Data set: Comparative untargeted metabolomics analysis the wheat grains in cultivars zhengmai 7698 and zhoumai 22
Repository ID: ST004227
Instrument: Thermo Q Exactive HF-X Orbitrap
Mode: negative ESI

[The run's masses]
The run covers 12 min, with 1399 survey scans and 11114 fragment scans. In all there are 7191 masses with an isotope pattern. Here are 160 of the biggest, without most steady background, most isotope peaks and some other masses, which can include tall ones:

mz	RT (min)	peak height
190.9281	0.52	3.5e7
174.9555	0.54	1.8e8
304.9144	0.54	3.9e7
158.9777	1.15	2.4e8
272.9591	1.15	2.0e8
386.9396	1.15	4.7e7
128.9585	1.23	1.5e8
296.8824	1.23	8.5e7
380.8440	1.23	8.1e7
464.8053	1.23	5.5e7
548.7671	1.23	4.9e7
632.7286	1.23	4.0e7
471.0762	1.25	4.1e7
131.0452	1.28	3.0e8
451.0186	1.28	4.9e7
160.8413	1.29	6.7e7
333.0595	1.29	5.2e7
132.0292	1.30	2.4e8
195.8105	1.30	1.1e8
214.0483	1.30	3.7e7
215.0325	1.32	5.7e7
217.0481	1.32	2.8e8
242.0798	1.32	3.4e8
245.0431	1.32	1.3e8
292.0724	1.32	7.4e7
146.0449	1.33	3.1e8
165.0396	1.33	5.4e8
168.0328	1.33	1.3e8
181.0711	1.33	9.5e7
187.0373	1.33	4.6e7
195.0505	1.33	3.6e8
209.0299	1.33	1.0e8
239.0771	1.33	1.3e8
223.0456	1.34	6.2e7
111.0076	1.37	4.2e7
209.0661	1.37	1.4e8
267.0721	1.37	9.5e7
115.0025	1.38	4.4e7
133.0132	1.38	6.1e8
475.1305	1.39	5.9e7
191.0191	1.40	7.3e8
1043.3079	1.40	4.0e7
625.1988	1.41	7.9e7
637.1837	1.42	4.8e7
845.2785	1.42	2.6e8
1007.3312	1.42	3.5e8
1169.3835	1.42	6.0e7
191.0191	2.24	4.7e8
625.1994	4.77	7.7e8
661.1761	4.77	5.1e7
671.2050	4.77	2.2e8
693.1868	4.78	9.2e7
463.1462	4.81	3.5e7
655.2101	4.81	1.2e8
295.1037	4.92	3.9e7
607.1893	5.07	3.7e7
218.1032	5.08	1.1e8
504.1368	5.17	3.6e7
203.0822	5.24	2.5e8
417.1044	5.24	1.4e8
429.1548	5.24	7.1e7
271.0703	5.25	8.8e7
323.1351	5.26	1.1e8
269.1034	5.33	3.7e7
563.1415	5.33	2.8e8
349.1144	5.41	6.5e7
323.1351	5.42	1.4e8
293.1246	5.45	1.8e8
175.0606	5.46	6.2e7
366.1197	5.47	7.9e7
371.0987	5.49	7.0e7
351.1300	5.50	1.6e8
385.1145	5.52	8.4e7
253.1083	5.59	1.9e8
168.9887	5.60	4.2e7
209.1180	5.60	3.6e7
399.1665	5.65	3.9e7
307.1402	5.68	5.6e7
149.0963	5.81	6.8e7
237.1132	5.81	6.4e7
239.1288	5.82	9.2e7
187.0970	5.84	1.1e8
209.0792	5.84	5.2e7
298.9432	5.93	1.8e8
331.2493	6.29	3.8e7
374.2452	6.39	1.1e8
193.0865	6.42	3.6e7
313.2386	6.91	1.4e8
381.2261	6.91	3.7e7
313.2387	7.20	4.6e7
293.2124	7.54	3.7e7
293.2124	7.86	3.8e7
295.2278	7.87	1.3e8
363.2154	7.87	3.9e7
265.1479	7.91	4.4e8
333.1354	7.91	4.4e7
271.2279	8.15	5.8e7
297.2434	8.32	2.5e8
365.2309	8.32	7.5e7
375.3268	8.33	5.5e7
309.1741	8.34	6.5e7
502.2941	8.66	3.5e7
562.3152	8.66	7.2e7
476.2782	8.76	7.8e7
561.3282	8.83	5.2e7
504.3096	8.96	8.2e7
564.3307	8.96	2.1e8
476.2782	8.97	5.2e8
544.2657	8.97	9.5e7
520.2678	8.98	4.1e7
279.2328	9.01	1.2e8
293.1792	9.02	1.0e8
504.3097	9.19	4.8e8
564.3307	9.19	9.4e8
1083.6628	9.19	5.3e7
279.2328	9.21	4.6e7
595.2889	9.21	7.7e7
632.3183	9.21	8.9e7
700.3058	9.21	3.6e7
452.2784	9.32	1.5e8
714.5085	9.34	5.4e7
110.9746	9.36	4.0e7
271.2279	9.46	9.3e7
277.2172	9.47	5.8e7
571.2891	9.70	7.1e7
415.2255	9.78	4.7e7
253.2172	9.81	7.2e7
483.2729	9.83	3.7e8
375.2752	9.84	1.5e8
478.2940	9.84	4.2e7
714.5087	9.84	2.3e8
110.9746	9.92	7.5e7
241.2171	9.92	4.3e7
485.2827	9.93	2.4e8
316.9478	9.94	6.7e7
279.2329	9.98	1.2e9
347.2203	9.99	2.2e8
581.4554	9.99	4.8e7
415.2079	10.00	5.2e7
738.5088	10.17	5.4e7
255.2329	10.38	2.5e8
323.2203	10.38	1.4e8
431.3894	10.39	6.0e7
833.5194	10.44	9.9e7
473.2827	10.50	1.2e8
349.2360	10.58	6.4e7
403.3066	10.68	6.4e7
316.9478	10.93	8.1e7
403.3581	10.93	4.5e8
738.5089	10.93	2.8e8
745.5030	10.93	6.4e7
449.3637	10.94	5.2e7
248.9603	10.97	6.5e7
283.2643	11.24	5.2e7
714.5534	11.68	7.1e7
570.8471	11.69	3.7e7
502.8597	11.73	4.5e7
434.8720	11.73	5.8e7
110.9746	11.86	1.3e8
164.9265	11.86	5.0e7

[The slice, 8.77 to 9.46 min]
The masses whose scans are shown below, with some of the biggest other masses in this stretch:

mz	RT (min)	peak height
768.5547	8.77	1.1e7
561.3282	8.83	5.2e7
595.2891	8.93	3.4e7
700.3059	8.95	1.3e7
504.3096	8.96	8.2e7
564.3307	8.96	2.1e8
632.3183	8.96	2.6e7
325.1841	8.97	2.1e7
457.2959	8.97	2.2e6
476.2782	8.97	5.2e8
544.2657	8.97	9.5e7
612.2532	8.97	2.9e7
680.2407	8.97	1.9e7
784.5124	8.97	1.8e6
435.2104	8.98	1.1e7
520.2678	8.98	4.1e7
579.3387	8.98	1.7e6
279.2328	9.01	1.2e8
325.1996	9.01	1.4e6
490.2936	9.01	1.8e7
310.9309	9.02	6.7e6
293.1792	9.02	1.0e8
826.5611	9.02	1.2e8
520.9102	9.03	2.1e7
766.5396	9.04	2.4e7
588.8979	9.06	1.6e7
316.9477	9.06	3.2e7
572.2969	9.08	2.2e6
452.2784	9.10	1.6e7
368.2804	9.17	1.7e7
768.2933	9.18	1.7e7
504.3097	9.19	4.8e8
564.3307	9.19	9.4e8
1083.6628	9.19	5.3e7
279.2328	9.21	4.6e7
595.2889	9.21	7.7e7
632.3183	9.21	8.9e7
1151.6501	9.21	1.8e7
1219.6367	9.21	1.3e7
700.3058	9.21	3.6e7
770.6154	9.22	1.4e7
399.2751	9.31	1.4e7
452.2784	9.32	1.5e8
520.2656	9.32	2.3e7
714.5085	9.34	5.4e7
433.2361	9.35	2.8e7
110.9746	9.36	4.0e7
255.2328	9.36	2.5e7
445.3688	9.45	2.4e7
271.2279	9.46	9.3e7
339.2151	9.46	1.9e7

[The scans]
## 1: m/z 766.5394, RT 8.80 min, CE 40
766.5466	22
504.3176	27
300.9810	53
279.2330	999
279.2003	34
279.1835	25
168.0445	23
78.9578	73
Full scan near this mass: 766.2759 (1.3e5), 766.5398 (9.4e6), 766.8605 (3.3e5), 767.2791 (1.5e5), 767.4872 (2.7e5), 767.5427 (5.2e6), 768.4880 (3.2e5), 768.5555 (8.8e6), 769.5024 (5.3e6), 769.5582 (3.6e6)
Best ion formula, uncertain: C43H77NO8P-. Another ion of the same compound would help confirm this.

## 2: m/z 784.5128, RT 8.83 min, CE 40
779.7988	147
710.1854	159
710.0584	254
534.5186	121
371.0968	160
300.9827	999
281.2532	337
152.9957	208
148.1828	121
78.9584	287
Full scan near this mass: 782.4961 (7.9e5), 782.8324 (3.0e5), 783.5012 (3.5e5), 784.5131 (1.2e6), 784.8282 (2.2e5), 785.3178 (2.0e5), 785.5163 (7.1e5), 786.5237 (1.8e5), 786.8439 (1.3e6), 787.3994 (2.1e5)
Best ion formula, uncertain: C42H75NO10P-. Some main peaks are unassigned, so the spectrum may be mixed.

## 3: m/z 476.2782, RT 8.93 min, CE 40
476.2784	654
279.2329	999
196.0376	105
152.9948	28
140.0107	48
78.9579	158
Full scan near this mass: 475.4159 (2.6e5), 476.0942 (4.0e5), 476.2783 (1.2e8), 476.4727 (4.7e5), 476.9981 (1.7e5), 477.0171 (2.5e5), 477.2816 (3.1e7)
[M-H]- of LPE 18:2, C23H44NO7P (rule-based lipid annotation).
Fragment ions: 476.2784: precursor | 196.0376: C5H11NO5P- | 140.0107: C2H7NO4P- | 78.9579: O3P-

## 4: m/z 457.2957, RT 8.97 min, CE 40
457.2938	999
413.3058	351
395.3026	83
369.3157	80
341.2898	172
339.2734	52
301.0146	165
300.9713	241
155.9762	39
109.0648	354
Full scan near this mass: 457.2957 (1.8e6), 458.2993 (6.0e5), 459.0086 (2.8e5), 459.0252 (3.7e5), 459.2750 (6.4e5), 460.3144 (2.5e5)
Best ion formula, uncertain: C28H41O5-.

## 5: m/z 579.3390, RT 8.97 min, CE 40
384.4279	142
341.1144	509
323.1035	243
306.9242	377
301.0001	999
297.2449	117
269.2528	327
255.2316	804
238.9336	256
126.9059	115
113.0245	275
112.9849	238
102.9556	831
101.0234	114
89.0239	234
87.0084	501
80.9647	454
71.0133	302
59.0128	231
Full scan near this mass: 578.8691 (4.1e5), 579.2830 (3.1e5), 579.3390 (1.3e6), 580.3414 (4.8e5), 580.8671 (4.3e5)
C28H51O12-; most likely C28H52O12 as [M-H]-. No structure assigned.

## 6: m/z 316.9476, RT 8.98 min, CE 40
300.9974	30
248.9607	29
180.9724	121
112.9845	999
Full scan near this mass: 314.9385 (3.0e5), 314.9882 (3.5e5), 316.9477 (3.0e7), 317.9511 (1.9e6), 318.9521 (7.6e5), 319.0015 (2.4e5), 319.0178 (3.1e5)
Likely salt cluster ion: C5HO6F6Na2-.

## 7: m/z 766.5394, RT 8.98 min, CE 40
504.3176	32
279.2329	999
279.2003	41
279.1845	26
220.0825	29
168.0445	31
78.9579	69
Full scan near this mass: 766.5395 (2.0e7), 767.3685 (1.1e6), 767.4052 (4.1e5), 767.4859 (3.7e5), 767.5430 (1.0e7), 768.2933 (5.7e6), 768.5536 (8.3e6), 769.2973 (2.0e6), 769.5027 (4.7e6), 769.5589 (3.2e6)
Best ion formula, uncertain: C43H77NO8P-. Another ion of the same compound would help confirm this.

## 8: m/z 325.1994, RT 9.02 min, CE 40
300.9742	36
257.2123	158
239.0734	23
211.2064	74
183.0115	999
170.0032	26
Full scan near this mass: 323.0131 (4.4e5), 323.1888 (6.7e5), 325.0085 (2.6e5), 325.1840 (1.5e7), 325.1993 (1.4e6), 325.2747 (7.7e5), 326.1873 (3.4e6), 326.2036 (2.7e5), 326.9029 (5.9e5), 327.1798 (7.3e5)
Best ion formula, uncertain: C16H30NaO5-. Another ion of the same compound would help confirm this. The spectrum may be mixed.

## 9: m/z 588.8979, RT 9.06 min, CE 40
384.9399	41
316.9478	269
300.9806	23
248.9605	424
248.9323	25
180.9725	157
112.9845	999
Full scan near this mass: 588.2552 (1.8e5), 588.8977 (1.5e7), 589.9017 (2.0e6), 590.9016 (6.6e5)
Reads as inorganic or metal-containing ion.

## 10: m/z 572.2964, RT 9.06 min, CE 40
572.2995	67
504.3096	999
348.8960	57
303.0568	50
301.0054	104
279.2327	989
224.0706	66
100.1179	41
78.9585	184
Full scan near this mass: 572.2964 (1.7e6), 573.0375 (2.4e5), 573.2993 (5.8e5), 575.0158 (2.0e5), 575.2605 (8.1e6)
Best ion formula, uncertain: C26H48NNaO9P-. Another ion of the same compound would help confirm this.

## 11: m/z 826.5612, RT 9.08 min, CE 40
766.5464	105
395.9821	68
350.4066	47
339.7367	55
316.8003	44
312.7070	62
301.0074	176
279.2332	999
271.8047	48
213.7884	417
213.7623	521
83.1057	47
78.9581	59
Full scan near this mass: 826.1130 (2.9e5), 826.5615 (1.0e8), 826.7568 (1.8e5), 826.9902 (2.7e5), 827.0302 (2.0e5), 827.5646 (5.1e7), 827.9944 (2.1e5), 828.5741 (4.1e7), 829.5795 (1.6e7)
Best ion formula, uncertain: C45H81NO10P-.

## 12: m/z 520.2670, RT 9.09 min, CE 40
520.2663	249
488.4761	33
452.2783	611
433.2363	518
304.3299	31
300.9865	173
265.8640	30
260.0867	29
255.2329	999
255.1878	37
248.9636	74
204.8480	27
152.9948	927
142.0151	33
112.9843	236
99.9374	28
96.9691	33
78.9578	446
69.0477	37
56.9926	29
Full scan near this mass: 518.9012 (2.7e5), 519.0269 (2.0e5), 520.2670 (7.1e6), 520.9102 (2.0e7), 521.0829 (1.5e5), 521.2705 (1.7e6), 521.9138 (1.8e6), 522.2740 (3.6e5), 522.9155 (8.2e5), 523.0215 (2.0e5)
Best ion formula, uncertain: C24H43NO9P-. The spectrum may be mixed.

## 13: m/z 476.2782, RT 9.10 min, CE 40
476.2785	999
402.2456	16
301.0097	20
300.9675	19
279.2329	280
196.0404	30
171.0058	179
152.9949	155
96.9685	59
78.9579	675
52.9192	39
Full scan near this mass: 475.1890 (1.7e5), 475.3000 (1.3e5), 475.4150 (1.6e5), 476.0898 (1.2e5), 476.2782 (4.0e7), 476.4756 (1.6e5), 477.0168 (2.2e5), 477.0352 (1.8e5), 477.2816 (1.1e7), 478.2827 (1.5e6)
Lipid: LPE 18:2 (C23H44NO7P, [M-H]-).
Fragment ions: 476.2785: precursor | 171.0058: C3H8O6P- | 152.9949: C3H6O5P- | 96.9685: H2O4P- | 78.9579: O3P-

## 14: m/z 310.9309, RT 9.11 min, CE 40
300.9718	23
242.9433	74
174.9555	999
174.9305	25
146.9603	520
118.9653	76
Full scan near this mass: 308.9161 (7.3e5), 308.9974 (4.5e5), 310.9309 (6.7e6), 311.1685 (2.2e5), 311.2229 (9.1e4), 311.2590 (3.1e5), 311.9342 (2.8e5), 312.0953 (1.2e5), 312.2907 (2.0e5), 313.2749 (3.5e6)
Reads as inorganic or metal-containing ion.

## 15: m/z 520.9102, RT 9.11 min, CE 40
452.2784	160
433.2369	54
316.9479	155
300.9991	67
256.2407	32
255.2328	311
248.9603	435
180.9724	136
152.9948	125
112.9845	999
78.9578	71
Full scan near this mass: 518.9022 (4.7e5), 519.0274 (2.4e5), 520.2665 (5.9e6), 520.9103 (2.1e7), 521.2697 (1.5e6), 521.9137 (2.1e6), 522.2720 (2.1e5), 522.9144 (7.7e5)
Likely salt cluster ion: C8O8F12Na3-.

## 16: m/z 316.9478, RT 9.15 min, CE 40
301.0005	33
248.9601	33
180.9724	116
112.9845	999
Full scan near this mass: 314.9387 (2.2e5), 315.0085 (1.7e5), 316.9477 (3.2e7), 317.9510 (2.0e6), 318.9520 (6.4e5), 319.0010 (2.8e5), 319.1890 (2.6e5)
Likely salt cluster ion: C5HO6F6Na2-.

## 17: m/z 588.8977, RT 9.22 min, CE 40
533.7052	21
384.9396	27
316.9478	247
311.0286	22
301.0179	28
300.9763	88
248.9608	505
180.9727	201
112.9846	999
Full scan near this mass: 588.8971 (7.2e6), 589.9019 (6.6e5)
Reads as inorganic or metal-containing ion.

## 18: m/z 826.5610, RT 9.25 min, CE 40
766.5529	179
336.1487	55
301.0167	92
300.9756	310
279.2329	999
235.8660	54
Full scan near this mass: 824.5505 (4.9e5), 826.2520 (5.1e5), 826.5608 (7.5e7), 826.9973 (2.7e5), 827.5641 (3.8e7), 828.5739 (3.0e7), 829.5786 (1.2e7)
Best ion formula, uncertain: C45H81NO10P-.

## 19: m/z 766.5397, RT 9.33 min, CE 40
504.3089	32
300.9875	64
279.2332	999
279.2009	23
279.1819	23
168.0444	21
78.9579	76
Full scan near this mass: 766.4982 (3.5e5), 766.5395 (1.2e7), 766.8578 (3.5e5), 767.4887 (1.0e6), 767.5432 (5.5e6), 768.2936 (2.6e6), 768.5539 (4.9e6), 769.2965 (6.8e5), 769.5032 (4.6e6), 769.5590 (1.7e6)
Composition C43H77NO8P-; not identified further. This scan alone may not settle the call.

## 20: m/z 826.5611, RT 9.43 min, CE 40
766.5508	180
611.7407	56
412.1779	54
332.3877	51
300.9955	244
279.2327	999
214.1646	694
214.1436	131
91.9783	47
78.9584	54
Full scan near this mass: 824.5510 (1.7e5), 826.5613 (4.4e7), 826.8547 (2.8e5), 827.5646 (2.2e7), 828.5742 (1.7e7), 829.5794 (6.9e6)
Composition C45H81NO10P-; not identified further.

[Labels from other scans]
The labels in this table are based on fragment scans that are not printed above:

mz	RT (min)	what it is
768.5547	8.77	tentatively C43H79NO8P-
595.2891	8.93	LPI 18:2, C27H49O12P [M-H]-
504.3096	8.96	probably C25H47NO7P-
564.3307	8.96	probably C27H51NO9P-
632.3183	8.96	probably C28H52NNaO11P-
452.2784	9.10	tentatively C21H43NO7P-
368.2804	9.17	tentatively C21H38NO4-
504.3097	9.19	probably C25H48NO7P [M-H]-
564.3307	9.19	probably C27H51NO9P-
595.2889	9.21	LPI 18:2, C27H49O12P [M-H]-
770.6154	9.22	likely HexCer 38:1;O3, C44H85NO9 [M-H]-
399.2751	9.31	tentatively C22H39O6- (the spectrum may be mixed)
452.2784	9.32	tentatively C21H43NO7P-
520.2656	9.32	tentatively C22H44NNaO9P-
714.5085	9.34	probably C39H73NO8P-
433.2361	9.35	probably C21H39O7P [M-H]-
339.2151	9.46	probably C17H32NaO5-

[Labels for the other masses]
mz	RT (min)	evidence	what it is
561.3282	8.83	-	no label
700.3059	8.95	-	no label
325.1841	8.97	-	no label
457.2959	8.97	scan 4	tentatively C28H41O5-
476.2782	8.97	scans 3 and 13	LPE 18:2, C23H44NO7P [M-H]-
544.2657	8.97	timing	probably [M-H+HCOONa]- of the molecule that gives 476.2782 (LPE 18:2)
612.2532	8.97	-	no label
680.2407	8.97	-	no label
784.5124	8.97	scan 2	tentatively C42H75NO10P- (the spectrum may be mixed)
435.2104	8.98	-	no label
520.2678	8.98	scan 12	tentatively C24H43NO9P- (the spectrum may be mixed)
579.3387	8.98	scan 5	probably C28H52O12 [M-H]-
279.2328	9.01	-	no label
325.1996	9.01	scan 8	tentatively C16H30NaO5- (the spectrum may be mixed)
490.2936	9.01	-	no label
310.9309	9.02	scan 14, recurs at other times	probably an inorganic or metal-containing ion (perhaps background, or a peak's tail)
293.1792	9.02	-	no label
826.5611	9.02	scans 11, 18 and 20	tentatively C45H81NO10P-
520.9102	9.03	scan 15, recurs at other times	probably a salt cluster ion (perhaps background, or a peak's tail)
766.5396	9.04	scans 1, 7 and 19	tentatively C43H77NO8P-
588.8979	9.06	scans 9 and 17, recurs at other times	probably an inorganic or metal-containing ion (perhaps background, or a peak's tail)
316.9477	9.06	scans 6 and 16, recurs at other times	probably a salt cluster ion (perhaps background, or a peak's tail)
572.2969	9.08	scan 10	tentatively C26H48NNaO9P-
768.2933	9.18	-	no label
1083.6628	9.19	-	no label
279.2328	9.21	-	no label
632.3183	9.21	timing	probably [M-H+HCOONa]- of the molecule that gives 564.3307 (C27H52NO9P)
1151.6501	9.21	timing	probably [2M+Na-2H]- of the molecule that gives 564.3307 (C27H52NO9P)
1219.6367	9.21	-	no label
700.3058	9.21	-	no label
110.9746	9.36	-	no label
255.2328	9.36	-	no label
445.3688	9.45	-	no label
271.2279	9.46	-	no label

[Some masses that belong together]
- At 8.97 min, 2 masses probably come from one molecule, LPE 18:2 (C23H44NO7P): 476.2782 [M-H]- and 544.2657 [M-H+HCOONa]-.
- At 9.19 min, 3 masses probably come from one molecule, C27H52NO9P: 564.3307 [M-H]-, 632.3183 [M-H+HCOONa]- and 1151.6501 [2M+Na-2H]-.